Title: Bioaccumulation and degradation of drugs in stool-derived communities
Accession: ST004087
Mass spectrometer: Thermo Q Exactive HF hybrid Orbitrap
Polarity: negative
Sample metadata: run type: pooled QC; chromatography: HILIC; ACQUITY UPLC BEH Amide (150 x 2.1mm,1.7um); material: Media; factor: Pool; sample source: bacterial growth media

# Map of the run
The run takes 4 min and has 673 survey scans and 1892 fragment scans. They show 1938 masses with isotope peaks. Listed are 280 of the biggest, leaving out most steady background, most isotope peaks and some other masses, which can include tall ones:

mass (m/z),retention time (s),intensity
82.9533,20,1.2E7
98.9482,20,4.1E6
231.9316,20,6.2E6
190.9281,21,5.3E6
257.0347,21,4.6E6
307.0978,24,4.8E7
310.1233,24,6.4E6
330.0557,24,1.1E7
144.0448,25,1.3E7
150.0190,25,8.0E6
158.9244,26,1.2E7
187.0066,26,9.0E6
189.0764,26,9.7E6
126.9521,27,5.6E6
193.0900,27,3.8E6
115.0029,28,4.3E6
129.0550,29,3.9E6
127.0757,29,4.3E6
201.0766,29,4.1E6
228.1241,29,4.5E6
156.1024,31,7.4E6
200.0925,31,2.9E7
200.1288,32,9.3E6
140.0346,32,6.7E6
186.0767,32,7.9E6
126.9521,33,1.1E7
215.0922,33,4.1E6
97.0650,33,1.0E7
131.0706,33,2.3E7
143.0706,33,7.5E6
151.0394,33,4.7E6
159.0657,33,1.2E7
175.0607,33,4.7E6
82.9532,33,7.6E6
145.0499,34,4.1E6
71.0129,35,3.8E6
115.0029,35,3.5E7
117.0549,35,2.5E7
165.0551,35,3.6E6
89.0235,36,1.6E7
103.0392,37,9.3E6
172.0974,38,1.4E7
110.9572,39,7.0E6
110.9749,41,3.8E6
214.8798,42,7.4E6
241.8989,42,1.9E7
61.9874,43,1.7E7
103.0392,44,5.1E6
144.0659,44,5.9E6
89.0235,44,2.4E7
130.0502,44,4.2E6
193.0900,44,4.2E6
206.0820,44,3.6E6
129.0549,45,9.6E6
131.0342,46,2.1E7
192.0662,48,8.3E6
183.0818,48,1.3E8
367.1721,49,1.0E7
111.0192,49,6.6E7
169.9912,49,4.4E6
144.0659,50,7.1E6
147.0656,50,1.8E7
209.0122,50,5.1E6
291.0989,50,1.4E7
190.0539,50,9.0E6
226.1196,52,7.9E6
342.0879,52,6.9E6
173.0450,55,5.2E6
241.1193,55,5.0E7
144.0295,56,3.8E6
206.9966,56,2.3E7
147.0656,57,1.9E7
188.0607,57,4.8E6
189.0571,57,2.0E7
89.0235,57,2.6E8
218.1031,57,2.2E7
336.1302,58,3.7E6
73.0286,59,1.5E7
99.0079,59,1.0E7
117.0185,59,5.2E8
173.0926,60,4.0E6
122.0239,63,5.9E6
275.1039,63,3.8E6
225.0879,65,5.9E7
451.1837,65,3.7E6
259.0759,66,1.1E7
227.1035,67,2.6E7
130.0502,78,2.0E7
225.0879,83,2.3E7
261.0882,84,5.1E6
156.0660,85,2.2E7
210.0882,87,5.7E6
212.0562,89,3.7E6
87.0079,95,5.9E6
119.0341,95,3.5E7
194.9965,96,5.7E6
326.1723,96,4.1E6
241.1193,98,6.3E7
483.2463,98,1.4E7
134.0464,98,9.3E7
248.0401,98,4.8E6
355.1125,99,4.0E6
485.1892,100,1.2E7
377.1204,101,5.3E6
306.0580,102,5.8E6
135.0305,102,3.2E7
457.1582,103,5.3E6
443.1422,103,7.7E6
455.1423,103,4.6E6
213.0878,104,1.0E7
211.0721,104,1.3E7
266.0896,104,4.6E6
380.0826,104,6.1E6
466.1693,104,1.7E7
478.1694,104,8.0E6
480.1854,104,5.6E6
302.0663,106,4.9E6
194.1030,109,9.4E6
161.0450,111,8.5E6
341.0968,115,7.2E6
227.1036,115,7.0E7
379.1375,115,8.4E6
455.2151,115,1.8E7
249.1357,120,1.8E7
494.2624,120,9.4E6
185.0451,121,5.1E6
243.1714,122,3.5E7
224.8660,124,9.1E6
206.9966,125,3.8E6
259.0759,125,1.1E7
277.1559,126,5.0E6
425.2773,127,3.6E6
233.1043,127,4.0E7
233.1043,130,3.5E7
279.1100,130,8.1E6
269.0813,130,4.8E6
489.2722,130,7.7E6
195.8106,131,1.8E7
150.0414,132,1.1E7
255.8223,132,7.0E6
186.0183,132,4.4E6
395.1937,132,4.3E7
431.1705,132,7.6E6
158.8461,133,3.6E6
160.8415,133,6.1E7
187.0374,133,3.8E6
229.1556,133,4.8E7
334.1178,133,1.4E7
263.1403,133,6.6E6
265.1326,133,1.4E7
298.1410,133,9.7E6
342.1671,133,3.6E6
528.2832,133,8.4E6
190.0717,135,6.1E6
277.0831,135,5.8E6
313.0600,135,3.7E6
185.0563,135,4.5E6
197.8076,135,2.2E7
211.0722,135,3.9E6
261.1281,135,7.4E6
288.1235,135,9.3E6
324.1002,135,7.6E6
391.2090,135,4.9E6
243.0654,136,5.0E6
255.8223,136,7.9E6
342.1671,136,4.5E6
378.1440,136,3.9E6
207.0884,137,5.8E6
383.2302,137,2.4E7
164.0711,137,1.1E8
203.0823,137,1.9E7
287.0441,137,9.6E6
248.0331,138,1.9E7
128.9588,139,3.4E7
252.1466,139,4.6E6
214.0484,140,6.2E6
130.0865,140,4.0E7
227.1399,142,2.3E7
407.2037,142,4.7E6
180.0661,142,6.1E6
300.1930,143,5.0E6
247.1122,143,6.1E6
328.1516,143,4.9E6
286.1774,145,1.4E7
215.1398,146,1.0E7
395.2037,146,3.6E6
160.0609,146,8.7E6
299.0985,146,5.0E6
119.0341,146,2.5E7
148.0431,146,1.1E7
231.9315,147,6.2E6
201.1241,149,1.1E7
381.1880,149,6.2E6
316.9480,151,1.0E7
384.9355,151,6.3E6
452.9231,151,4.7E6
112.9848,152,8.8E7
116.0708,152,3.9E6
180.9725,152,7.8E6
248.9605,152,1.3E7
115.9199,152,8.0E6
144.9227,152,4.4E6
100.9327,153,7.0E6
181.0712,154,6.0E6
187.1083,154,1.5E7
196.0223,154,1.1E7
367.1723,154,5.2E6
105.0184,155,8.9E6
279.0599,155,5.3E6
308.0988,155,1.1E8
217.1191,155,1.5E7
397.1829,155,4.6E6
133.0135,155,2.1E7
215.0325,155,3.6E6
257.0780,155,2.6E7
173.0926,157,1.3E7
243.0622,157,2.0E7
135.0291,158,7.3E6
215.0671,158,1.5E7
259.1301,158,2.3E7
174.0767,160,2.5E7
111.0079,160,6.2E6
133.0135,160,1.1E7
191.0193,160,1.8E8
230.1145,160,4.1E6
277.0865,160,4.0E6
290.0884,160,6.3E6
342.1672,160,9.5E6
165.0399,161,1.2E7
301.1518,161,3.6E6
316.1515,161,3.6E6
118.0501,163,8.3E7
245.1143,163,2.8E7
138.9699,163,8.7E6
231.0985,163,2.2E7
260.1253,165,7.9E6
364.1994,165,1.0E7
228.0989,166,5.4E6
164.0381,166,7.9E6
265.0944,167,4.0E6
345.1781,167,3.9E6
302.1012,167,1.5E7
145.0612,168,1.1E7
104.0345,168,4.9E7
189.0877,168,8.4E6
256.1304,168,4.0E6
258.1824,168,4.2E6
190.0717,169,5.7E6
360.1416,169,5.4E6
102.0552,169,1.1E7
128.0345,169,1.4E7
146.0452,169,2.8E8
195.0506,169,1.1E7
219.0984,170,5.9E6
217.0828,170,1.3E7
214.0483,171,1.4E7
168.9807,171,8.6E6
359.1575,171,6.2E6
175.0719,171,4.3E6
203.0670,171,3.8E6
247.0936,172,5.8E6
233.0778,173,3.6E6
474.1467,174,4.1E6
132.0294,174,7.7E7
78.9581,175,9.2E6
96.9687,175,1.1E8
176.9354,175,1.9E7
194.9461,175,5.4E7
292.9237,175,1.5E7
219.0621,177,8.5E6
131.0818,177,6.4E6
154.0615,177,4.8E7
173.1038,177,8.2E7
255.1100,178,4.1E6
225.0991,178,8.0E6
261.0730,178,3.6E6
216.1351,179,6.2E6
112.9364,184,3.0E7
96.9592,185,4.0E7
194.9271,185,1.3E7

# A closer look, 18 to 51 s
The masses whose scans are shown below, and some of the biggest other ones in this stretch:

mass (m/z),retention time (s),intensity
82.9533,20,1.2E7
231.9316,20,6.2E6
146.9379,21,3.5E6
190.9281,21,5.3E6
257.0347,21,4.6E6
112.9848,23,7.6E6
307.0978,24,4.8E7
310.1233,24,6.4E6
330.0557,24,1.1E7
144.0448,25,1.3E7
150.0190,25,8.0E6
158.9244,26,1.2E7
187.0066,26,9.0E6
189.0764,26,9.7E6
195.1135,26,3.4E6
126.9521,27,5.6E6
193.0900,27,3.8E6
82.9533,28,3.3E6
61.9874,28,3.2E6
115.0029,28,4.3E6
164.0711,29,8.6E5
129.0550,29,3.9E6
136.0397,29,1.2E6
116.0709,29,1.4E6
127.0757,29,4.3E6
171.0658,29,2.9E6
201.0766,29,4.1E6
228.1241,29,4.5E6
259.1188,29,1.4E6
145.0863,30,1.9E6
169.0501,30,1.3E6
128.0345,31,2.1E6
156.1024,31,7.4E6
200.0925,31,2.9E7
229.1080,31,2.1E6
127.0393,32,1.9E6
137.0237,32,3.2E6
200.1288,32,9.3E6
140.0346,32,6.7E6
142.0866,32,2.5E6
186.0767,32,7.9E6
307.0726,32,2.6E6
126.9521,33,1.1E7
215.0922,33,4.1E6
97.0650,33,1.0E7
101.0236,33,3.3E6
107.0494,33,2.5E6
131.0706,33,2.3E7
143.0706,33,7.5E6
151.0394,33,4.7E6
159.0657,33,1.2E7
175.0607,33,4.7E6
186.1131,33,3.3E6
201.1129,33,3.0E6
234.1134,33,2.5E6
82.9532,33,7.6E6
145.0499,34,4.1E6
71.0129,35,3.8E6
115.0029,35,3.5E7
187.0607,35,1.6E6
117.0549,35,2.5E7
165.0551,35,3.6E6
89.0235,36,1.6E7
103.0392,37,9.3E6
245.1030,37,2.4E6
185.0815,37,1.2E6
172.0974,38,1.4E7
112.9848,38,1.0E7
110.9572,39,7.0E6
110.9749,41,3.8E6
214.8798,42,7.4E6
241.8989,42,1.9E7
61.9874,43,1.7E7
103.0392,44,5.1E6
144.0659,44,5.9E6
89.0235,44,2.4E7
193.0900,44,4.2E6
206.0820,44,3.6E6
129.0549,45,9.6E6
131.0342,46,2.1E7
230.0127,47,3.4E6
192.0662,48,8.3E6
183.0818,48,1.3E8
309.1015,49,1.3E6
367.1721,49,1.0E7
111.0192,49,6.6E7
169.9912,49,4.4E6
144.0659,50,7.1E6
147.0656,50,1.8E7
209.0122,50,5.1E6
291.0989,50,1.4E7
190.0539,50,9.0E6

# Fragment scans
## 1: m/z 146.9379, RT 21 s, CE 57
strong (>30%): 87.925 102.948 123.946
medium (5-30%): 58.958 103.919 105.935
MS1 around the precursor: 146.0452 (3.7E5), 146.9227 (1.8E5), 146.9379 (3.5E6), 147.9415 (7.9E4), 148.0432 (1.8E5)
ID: Likely iron adduct ion: FeC2H3O4-.

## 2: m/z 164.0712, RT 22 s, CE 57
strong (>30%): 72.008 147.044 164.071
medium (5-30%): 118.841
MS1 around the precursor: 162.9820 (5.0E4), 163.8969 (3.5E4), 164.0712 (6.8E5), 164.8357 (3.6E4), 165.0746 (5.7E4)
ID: C9H10NO2-; most likely C9H11NO2 as [M-H]-. No structure assigned.
Chance of each structure for C9H11NO2 [M-H]-:
Phenylalanine, NC(Cc1ccccc1)C(=O)O 0.30
other 0.70
Assigned peaks:
164.071 C9H10NO2- precursor
147.044 C9H7O2- (loss of NH3)
72.008 C2H2NO2- (loss of C7H8)

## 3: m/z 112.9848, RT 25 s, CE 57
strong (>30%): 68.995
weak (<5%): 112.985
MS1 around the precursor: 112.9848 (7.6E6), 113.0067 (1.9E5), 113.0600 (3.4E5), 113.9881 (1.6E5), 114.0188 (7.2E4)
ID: Likely Trifluoroacetic acid, O=C(O)C(F)(F)F (C2HF3O2, [M-H]-). Likely class: Carboxylic acids and derivatives. A better scan would help confirm this.
Chance of each structure for C2HF3O2 [M-H]-:
Trifluoroacetic acid, O=C(O)C(F)(F)F 0.77
other 0.23
Assigned peaks:
112.985 C2F3O2- precursor
68.995 CF3- (loss of CO2)

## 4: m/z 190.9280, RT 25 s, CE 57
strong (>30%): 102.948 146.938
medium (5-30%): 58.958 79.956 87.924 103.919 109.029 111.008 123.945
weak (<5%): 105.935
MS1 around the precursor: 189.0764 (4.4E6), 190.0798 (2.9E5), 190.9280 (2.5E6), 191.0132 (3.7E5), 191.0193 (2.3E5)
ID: Reads as inorganic or metal-containing ion.

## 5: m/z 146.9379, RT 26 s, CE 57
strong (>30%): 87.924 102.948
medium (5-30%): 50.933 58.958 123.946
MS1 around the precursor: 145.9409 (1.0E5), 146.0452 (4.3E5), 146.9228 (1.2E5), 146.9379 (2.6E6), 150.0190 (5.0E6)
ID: Likely iron adduct ion: FeC2H3O4-.

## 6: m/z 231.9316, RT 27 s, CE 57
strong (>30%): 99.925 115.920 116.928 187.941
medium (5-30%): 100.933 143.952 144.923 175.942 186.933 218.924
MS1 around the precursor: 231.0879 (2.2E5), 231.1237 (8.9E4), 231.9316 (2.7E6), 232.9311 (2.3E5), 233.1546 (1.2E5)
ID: Reads as inorganic or metal-containing ion.

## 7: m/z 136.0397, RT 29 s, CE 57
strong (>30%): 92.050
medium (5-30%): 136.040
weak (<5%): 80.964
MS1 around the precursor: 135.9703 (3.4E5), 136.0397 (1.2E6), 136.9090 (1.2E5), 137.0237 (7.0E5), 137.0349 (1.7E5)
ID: C7H6NO2-; most likely C7H7NO2 as [M-H]-. No structure assigned.
Assigned peaks:
136.040 C7H6NO2- precursor
92.050 C6H6N- (loss of CO2)

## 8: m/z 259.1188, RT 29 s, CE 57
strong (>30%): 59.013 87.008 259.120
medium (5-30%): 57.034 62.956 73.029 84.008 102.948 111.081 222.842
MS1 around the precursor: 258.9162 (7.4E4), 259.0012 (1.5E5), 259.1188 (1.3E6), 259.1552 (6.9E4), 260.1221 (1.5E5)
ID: The ion is C12H19O6-.
Assigned peaks:
259.120 C12H19O6- precursor
111.081 C7H11O- (loss of C5H8O5)
87.008 C3H3O3- (loss of C9H16O3)
73.029 C3H5O2- (loss of C9H14O4)
59.013 C2H3O2-
57.034 C3H5O-

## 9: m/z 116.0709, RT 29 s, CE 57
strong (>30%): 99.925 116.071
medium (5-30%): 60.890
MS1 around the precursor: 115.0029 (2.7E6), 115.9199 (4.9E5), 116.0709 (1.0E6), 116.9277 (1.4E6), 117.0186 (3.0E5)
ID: The ion is C5H10NO2-. A better scan would help confirm this.

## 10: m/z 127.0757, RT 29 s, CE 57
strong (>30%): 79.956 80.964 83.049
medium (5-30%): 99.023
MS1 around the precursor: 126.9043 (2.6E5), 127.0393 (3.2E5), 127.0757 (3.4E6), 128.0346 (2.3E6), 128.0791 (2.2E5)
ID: Tentative composition C7H11O2-. This ion alone may not settle the call.

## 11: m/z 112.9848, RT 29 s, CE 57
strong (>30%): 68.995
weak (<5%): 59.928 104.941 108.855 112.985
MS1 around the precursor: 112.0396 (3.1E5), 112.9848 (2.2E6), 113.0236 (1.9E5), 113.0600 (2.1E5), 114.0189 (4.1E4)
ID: Tentatively Trifluoroacetic acid, O=C(O)C(F)(F)F (C2HF3O2, [M-H]-).
Chance of each structure for C2HF3O2 [M-H]-:
Trifluoroacetic acid, O=C(O)C(F)(F)F 0.60
other 0.40
Assigned peaks:
112.985 C2F3O2- precursor
68.995 CF3- (loss of CO2)

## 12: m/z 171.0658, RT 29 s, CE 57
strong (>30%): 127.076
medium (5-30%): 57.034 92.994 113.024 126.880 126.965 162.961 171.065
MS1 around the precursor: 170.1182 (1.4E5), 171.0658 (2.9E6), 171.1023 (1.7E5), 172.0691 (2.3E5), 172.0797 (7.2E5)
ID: Tentative composition C8H11O4-.
Assigned peaks:
171.065 C8H11O4- precursor
127.076 C7H11O2- (loss of CO2)
113.024 C5H5O3- (loss of C3H6O)
57.034 C3H5O- (loss of C5H6O3)

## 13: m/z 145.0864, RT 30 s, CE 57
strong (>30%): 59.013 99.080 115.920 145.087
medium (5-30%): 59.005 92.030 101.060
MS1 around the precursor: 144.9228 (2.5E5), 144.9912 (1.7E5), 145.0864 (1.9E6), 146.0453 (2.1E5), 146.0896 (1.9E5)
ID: The ion is C7H13O3-.
Assigned peaks:
145.087 C7H13O3- precursor
101.060 C5H9O2- (loss of C2H4O)
99.080 C6H11O- (loss of CH2O2)
59.013 C2H3O2- (loss of C5H10O)

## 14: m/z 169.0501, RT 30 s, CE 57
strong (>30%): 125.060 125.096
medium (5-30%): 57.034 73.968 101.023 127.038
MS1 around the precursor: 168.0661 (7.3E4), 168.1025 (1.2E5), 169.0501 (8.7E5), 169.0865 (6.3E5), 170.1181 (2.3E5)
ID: Tentative composition C8H9O4-.
Assigned peaks:
127.038 C6H7O3- (loss of C2H2O)
125.060 C7H9O2- (loss of CO2)
101.023 C4H5O3- (loss of C4H4O)
57.034 C3H5O- (loss of C5H4O3)

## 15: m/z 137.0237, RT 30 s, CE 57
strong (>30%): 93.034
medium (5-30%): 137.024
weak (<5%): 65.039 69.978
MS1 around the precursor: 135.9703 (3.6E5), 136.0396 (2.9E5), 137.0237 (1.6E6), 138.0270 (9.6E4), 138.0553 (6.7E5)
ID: C7H5O3-; most likely C7H6O3 as [M-H]-. No structure assigned.
Chance of each structure for C7H6O3 [M-H]-:
Salicylic acid, O=C(O)c1ccccc1O 0.36
7-oxabicyclo[4.1.0]hepta-2,4-diene-2-carboxylic acid, O=C(O)C1=CC=CC2OC12 0.12
4-Hydroxybenzoic acid, O=C(O)c1ccc(O)cc1 0.08
other 0.44
Assigned peaks:
137.024 C7H5O3- precursor
93.034 C6H5O- (loss of CO2)
65.039 C5H5- (loss of C2O3)

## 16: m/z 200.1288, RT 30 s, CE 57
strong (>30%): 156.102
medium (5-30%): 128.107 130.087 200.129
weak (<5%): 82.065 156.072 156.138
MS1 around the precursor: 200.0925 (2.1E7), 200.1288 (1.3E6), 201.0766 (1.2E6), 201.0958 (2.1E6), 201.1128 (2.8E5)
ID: C10H18NO3-; most likely C10H19NO3 as [M-H]-. No structure assigned. Likely class: Carboxylic acids and derivatives. The spectrum may be mixed.
Assigned peaks:
200.129 C10H18NO3- precursor
156.102 C8H14NO2- (loss of C2H4O)
130.087 C6H12NO2- (loss of C4H6O)
128.107 C7H14NO- (loss of C3H4O2)

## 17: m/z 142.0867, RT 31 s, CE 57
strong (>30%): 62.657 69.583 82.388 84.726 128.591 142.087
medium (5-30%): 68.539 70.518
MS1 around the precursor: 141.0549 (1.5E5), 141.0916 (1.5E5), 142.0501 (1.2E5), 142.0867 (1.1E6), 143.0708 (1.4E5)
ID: The ion is C7H12NO2-. May be an in-source fragment. Some main peaks are unassigned, so the spectrum may be mixed.

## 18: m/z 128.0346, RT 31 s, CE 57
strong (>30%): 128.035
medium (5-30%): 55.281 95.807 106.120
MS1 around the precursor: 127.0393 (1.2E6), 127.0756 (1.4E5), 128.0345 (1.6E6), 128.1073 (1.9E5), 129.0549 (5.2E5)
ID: Tentative composition C5H6NO3-. A better scan would help confirm this.

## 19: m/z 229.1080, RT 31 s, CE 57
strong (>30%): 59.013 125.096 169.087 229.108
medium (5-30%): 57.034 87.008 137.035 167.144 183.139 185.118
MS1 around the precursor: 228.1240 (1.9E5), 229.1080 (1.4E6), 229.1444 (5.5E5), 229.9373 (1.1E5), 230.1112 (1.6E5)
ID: The ion is C11H17O5-.
Assigned peaks:
229.108 C11H17O5- precursor
185.118 C10H17O3- (loss of CO2)
169.087 C9H13O3- (loss of C2H4O2)
125.096 C8H13O- (loss of C3H4O4)
87.008 C3H3O3- (loss of C8H14O2)
59.013 C2H3O2- (loss of C9H14O3)
57.034 C3H5O- (loss of C8H12O4)

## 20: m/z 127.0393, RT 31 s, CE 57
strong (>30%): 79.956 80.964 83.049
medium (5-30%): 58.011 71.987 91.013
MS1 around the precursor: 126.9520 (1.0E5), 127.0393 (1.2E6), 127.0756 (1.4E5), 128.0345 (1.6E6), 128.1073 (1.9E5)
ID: Reads as inorganic or metal-containing ion.

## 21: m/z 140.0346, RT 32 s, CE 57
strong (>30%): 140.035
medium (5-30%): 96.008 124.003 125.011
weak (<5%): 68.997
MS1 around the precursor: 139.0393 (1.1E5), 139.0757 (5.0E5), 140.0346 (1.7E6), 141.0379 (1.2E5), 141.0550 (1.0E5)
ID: C6H6NO3-; most likely C6H7NO3 as [M-H]-. No structure assigned.
Assigned peaks:
140.035 C6H6NO3- precursor
96.008 C4H2NO2- (loss of C2H4O)
68.997 C3HO2- (loss of C3H5NO)

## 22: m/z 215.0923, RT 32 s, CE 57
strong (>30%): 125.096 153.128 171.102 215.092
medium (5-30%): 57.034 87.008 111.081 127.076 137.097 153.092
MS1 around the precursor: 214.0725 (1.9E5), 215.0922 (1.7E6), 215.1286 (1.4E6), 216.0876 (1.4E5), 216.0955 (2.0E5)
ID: The ion is C10H15O5-.
Assigned peaks:
215.092 C10H15O5- precursor
171.102 C9H15O3- (loss of CO2)
153.092 C9H13O2- (loss of CH2O3)
137.097 C9H13O- (loss of CH2O4)
127.076 C7H11O2- (loss of C3H4O3)
125.096 C8H13O- (loss of C2H2O4)
111.081 C7H11O- (loss of C3H4O4)
87.008 C3H3O3- (loss of C7H12O2)
57.034 C3H5O- (loss of C7H10O4)

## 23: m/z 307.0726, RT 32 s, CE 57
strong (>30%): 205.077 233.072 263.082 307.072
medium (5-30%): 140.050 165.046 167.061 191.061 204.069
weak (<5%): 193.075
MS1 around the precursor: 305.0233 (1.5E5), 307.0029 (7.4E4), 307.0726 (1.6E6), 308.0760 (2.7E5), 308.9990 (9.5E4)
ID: Likely Flazin, O=C(O)c1cc2c([nH]c3ccccc32)c(-c2ccc(CO)o2)n1 (C17H12N2O4, [M-H]-).
Chance of each structure for C17H12N2O4 [M-H]-:
Flazin, O=C(O)c1cc2c([nH]c3ccccc32)c(-c2ccc(CO)o2)n1 0.75
other 0.25
Assigned peaks:
307.072 C17H11N2O4- precursor
263.082 C16H11N2O2- (loss of CO2)
233.072 C15H9N2O- (loss of C2H2O3)
205.077 C14H9N2- (loss of C3H2O4)
191.061 C13H7N2- (loss of C4H4O4)
167.061 C11H7N2- (loss of C6H4O4)
140.050 C10H6N- (loss of C7H5NO4)

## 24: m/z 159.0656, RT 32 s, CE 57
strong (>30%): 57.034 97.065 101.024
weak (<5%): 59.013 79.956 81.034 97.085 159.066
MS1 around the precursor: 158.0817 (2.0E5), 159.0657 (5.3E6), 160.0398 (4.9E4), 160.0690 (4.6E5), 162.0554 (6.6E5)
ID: The ion is C7H11O4-.
Assigned peaks:
159.066 C7H11O4- precursor
101.024 C4H5O3- (loss of C3H6O)
97.065 C6H9O- (loss of CH2O3)
57.034 C3H5O- (loss of C4H6O3)

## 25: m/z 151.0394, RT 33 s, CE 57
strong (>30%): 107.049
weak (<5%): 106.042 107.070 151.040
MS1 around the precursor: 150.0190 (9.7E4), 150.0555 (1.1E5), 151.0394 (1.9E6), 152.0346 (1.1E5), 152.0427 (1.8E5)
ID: C8H7O3-; most likely C8H8O3 as [M-H]-. No structure assigned. Likely class: Benzene and substituted derivatives.
Chance of each structure for C8H8O3 [M-H]-:
2-Hydroxyphenylacetic acid, O=C(O)Cc1ccccc1O 0.28
4-hydroxy-3-methylbenzoic acid, Cc1cc(C(=O)O)ccc1O 0.08
3-Methylsalicylic acid, Cc1cccc(C(=O)O)c1O 0.07
6-Methylsalicylic acid, Cc1cccc(O)c1C(=O)O 0.06
5-Methylsalicylic acid, Cc1ccc(O)c(C(=O)O)c1 0.04
other 0.47
Assigned peaks:
151.040 C8H7O3- precursor
107.049 C7H7O- (loss of CO2)

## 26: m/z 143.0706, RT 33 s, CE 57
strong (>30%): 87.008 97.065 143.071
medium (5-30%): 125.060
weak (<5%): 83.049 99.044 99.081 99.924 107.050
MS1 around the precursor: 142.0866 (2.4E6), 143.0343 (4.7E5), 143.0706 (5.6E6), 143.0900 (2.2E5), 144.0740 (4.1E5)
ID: Tentative composition C7H11O3-.
Assigned peaks:
143.071 C7H11O3- precursor
125.060 C7H9O2- (loss of H2O)
107.050 C7H7O- (loss of 2 H2O)
97.065 C6H9O- (loss of CH2O2)
87.008 C3H3O3- (loss of C4H8)

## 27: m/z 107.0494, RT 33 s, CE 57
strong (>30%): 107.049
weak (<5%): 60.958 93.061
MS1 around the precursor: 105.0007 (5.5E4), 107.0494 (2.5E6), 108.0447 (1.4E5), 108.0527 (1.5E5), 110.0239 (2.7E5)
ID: Elutes with scan 25, which has this ion among its fragments, so it may be a piece formed before the scan. From this scan alone: The ion is C7H7O-. May be an in-source fragment.

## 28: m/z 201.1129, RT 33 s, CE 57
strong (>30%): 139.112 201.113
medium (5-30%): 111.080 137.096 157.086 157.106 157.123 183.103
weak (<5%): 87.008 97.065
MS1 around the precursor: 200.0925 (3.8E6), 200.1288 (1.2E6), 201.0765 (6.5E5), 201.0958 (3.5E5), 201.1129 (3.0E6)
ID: C10H17O4-; most likely C10H18O4 as [M-H]-. No structure assigned.
Chance of each structure for C10H18O4 [M-H]-:
Sebacic acid, O=C(O)CCCCCCCCC(=O)O 0.24
4,5-dimethyloctanedioic acid, CC(CCC(=O)O)C(C)CCC(=O)O 0.05
other 0.71
Assigned peaks:
201.113 C10H17O4- precursor
183.103 C10H15O3- (loss of H2O)
157.123 C9H17O2- (loss of CO2)
157.086 C8H13O3- (loss of C2H4O)
139.112 C9H15O- (loss of CH2O3)
137.096 C9H13O- (loss of CH2O2 + H2O)
111.080 C7H11O- (loss of C3H6O3)
97.065 C6H9O- (loss of C4H8O3)
87.008 C3H3O3- (loss of C7H14O)

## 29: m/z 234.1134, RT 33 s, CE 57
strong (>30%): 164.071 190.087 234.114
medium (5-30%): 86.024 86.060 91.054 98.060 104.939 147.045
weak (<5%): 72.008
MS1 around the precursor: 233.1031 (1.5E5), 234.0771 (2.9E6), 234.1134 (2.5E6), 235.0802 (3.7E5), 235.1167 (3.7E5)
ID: Likely Phe-C4:0, CCCC(=O)NC(Cc1ccccc1)C(=O)O (C13H17NO3, [M-H]-). Likely class: Carboxylic acids and derivatives. The spectrum may be mixed.
Chance of each structure for C13H17NO3 [M-H]-:
Phe-C4:0, CCCC(=O)NC(Cc1ccccc1)C(=O)O 0.78
2-(2-methylpropanoylamino)-3-phenylpropanoic acid, CC(C)C(=O)NC(Cc1ccccc1)C(=O)O 0.10
other 0.12
Assigned peaks:
234.114 C13H16NO3- precursor
190.087 C11H12NO2- (loss of C2H4O)
164.071 C9H10NO2- (piece *NC(Cc1ccccc1)C(=O)O)
147.045 C9H7O2- (piece *C(Cc1ccccc1)C(=O)O)
98.060 C5H8NO- (loss of C8H8O2)
91.054 C7H7- (piece *Cc1ccccc1)
86.060 C4H8NO- (piece *NC(=O)CCC)
86.024 C3H4NO2- (loss of C10H12O)
72.008 C2H2NO2- (loss of C11H14O)

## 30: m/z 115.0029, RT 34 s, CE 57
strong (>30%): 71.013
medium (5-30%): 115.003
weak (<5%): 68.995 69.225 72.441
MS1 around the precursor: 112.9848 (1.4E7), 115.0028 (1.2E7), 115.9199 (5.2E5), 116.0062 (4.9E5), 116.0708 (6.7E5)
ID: C4H3O4-; most likely C4H4O4 as [M-H]-. No structure assigned. A better scan would help confirm this.
Chance of each structure for C4H4O4 [M-H]-:
Fumaric acid, O=C(O)C=CC(=O)O 0.32
3-hydroxy-4-oxobut-2-enoic acid, O=CC(O)=CC(=O)O 0.04
other 0.64
Assigned peaks:
115.003 C4H3O4- precursor
71.013 C3H3O2- (loss of CO2)

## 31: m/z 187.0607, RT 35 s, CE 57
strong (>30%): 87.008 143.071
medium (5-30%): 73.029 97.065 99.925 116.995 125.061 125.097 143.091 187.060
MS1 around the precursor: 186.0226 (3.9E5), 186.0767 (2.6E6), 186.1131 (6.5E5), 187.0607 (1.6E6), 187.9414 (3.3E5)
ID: C8H11O5-; most likely C8H12O5 as [M-H]-. No structure assigned.
Assigned peaks:
187.060 C8H11O5- precursor
143.071 C7H11O3- (loss of CO2)
125.061 C7H9O2- (loss of CH2O3)
97.065 C6H9O- (loss of C2H2O4)
87.008 C3H3O3- (loss of C5H8O2)
73.029 C3H5O2- (loss of C5H6O3)

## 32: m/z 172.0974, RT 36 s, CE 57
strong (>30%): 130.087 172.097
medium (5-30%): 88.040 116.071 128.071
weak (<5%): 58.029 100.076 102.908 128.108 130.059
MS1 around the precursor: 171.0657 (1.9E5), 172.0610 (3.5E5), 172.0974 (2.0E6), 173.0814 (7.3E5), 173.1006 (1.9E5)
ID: C8H14NO3-; most likely C8H15NO3 as [M-H]-. No structure assigned. Likely class: Carboxylic acids and derivatives.
Chance of each structure for C8H15NO3 [M-H]-:
N-acetyl-l-leucine, CC(=O)NC(CC(C)C)C(=O)O 0.44
N-Acetyl-allo-isoleucine, CCC(C)C(NC(C)=O)C(=O)O 0.08
other 0.48
Assigned peaks:
172.097 C8H14NO3- precursor
130.087 C6H12NO2- (loss of C2H2O)
128.071 C6H10NO2- (loss of C2H4O)
116.071 C5H10NO2- (loss of C3H4O)
88.040 C3H6NO2- (loss of C5H8O)

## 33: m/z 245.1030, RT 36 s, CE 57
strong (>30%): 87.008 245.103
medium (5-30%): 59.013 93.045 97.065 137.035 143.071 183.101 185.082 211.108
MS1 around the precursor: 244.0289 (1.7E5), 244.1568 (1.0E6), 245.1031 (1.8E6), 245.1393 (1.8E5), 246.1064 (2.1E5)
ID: The ion is C11H17O6-.
Assigned peaks:
245.103 C11H17O6- precursor
185.082 C9H13O4- (loss of C2H4O2)
183.101 C10H15O3- (loss of CH2O3)
143.071 C7H11O3- (loss of C4H6O3)
97.065 C6H9O- (loss of C5H8O5)
87.008 C3H3O3- (loss of C8H14O3)
59.013 C2H3O2- (loss of C9H14O4)

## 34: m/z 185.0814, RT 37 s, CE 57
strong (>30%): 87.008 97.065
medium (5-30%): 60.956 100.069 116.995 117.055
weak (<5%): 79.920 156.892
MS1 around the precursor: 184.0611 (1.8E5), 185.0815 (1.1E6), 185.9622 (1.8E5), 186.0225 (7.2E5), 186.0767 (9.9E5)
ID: Elutes with scan 33, whose fragments include this mass, so it may be a piece broken off in the ion source. Without that clue: The ion is C9H13O4-.
Assigned peaks:
117.055 C5H9O3- (loss of C4H4O)
97.065 C6H9O- (loss of C3H4O3)
87.008 C3H3O3- (loss of C6H10O)

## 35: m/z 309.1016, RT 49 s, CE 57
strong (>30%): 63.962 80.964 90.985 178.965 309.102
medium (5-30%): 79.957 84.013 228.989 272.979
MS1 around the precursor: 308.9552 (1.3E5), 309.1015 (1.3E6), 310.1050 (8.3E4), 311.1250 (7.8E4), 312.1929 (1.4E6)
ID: C12H21O7S-; most likely C12H22O7S as [M-H]-. No structure assigned.
Chance of each structure for C12H22O7S [M-H]-:
4-(2-ethylhexoxy)-4-oxo-2-sulfobutanoic acid, CCCCC(CC)COC(=O)CC(C(=O)O)S(=O)(=O)O 0.16
4-(2-ethylhexoxy)-4-oxo-3-sulfobutanoic acid, CCCCC(CC)COC(=O)C(CC(=O)O)S(=O)(=O)O 0.12
4-octoxy-4-oxo-3-sulfobutanoic acid, CCCCCCCCOC(=O)C(CC(=O)O)S(=O)(=O)O 0.08
4-octan-2-yloxy-4-oxo-3-sulfobutanoic acid, CCCCCCC(C)OC(=O)C(CC(=O)O)S(=O)(=O)O 0.05
other 0.59
Assigned peaks:
309.102 C12H21O7S- precursor
178.965 C4H3O6S- (loss of C8H18O)
90.985 C2H3O2S-
80.964 HO3S-

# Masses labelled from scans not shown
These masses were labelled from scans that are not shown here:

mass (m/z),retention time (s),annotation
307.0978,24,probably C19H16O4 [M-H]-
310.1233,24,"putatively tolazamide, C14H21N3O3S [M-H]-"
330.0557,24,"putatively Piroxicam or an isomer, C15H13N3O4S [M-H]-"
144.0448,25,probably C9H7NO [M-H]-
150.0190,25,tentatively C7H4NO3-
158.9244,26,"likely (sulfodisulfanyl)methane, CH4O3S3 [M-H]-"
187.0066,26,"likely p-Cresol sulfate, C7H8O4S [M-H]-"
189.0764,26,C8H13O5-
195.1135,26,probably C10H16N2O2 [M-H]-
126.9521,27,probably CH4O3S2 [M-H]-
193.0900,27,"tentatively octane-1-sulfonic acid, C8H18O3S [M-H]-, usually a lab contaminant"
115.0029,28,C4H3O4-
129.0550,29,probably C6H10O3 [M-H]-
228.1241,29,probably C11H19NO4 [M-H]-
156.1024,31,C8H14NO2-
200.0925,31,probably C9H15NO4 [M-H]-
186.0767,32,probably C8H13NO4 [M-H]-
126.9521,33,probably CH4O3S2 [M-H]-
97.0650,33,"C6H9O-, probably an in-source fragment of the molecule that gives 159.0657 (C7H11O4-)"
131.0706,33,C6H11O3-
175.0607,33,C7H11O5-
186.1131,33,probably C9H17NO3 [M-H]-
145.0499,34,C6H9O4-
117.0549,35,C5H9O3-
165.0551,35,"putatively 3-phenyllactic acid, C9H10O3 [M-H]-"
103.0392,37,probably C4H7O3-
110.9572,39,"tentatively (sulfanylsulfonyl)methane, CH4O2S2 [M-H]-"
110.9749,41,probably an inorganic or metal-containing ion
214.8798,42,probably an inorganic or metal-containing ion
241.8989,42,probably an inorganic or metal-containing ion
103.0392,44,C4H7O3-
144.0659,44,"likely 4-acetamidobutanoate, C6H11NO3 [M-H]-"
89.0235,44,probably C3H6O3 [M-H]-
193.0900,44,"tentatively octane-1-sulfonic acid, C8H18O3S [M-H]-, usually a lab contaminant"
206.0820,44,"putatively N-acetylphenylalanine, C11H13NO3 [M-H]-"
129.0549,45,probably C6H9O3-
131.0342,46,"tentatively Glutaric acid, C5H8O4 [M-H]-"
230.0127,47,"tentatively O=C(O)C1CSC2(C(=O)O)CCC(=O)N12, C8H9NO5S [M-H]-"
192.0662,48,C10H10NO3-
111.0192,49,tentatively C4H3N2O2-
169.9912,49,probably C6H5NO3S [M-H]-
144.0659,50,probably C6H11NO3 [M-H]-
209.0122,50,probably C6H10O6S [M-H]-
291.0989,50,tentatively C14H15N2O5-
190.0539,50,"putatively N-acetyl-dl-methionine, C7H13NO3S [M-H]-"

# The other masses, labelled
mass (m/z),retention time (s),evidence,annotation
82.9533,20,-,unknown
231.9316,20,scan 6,probably an inorganic or metal-containing ion
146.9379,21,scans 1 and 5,probably an iron adduct ion
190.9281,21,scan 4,probably an inorganic or metal-containing ion
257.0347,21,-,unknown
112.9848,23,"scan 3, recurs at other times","likely Trifluoroacetic acid, C2HF3O2 [M-H]-, usually a lab contaminant (perhaps background, or a peak's tail)"
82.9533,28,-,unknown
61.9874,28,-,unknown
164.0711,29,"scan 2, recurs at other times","probably C9H11NO2 [M-H]- (perhaps background, or a peak's tail)"
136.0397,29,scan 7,probably C7H7NO2 [M-H]-
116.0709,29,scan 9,probably C5H10NO2-
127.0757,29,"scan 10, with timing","C7H11O2-, probably an in-source fragment of the molecule that gives 171.0658 (tentatively C8H11O4-)"
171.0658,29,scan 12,tentatively C8H11O4-
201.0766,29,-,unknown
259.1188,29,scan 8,C12H19O6-
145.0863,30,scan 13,C7H13O3-
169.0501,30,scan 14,tentatively C8H9O4-
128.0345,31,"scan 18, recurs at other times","tentatively C5H6NO3- (perhaps background, or a peak's tail)"
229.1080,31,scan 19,C11H17O5-
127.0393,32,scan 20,probably an inorganic or metal-containing ion
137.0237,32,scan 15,probably C7H6O3 [M-H]-
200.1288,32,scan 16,probably C10H19NO3 [M-H]- (the spectrum may be mixed)
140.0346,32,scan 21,probably C6H7NO3 [M-H]-
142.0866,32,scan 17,probably C7H12NO2- (the spectrum may be mixed)
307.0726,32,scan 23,"likely Flazin, C17H12N2O4 [M-H]-"
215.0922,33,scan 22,C10H15O5-
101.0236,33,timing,probably an in-source fragment of the molecule that gives 159.0657 (C7H11O4-)
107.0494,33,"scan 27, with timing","C7H7O-, probably an in-source fragment of the molecule that gives 151.0394 (C8H8O3)"
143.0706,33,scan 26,tentatively C7H11O3-
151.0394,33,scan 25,probably C8H8O3 [M-H]-
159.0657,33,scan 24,C7H11O4-
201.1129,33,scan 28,probably C10H18O4 [M-H]-
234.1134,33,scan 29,"likely Phe-C4:0, C13H17NO3 [M-H]- (the spectrum may be mixed)"
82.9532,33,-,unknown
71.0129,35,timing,probably an in-source fragment of the molecule that gives 115.0029 (C4H4O4)
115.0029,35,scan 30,probably C4H4O4 [M-H]-
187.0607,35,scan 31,probably C8H12O5 [M-H]-
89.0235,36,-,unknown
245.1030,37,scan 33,C11H17O6-
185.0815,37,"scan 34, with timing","C9H13O4-, probably an in-source fragment of the molecule that gives 245.1030 (C11H17O6-)"
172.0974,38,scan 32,probably C8H15NO3 [M-H]-
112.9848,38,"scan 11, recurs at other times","tentatively Trifluoroacetic acid, C2HF3O2 [M-H]-, usually a lab contaminant (perhaps background, or a peak's tail)"
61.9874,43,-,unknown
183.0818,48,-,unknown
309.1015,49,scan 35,probably C12H22O7S [M-H]-
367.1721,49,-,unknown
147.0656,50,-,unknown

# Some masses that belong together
- At 33 s, 2 masses probably come from one molecule, C8H8O3: 151.0394 [M-H]- and 107.0494 fragment.
- At 35 s, 2 masses probably come from one molecule, C4H4O4: 115.0029 [M-H]- and 71.0129 fragment.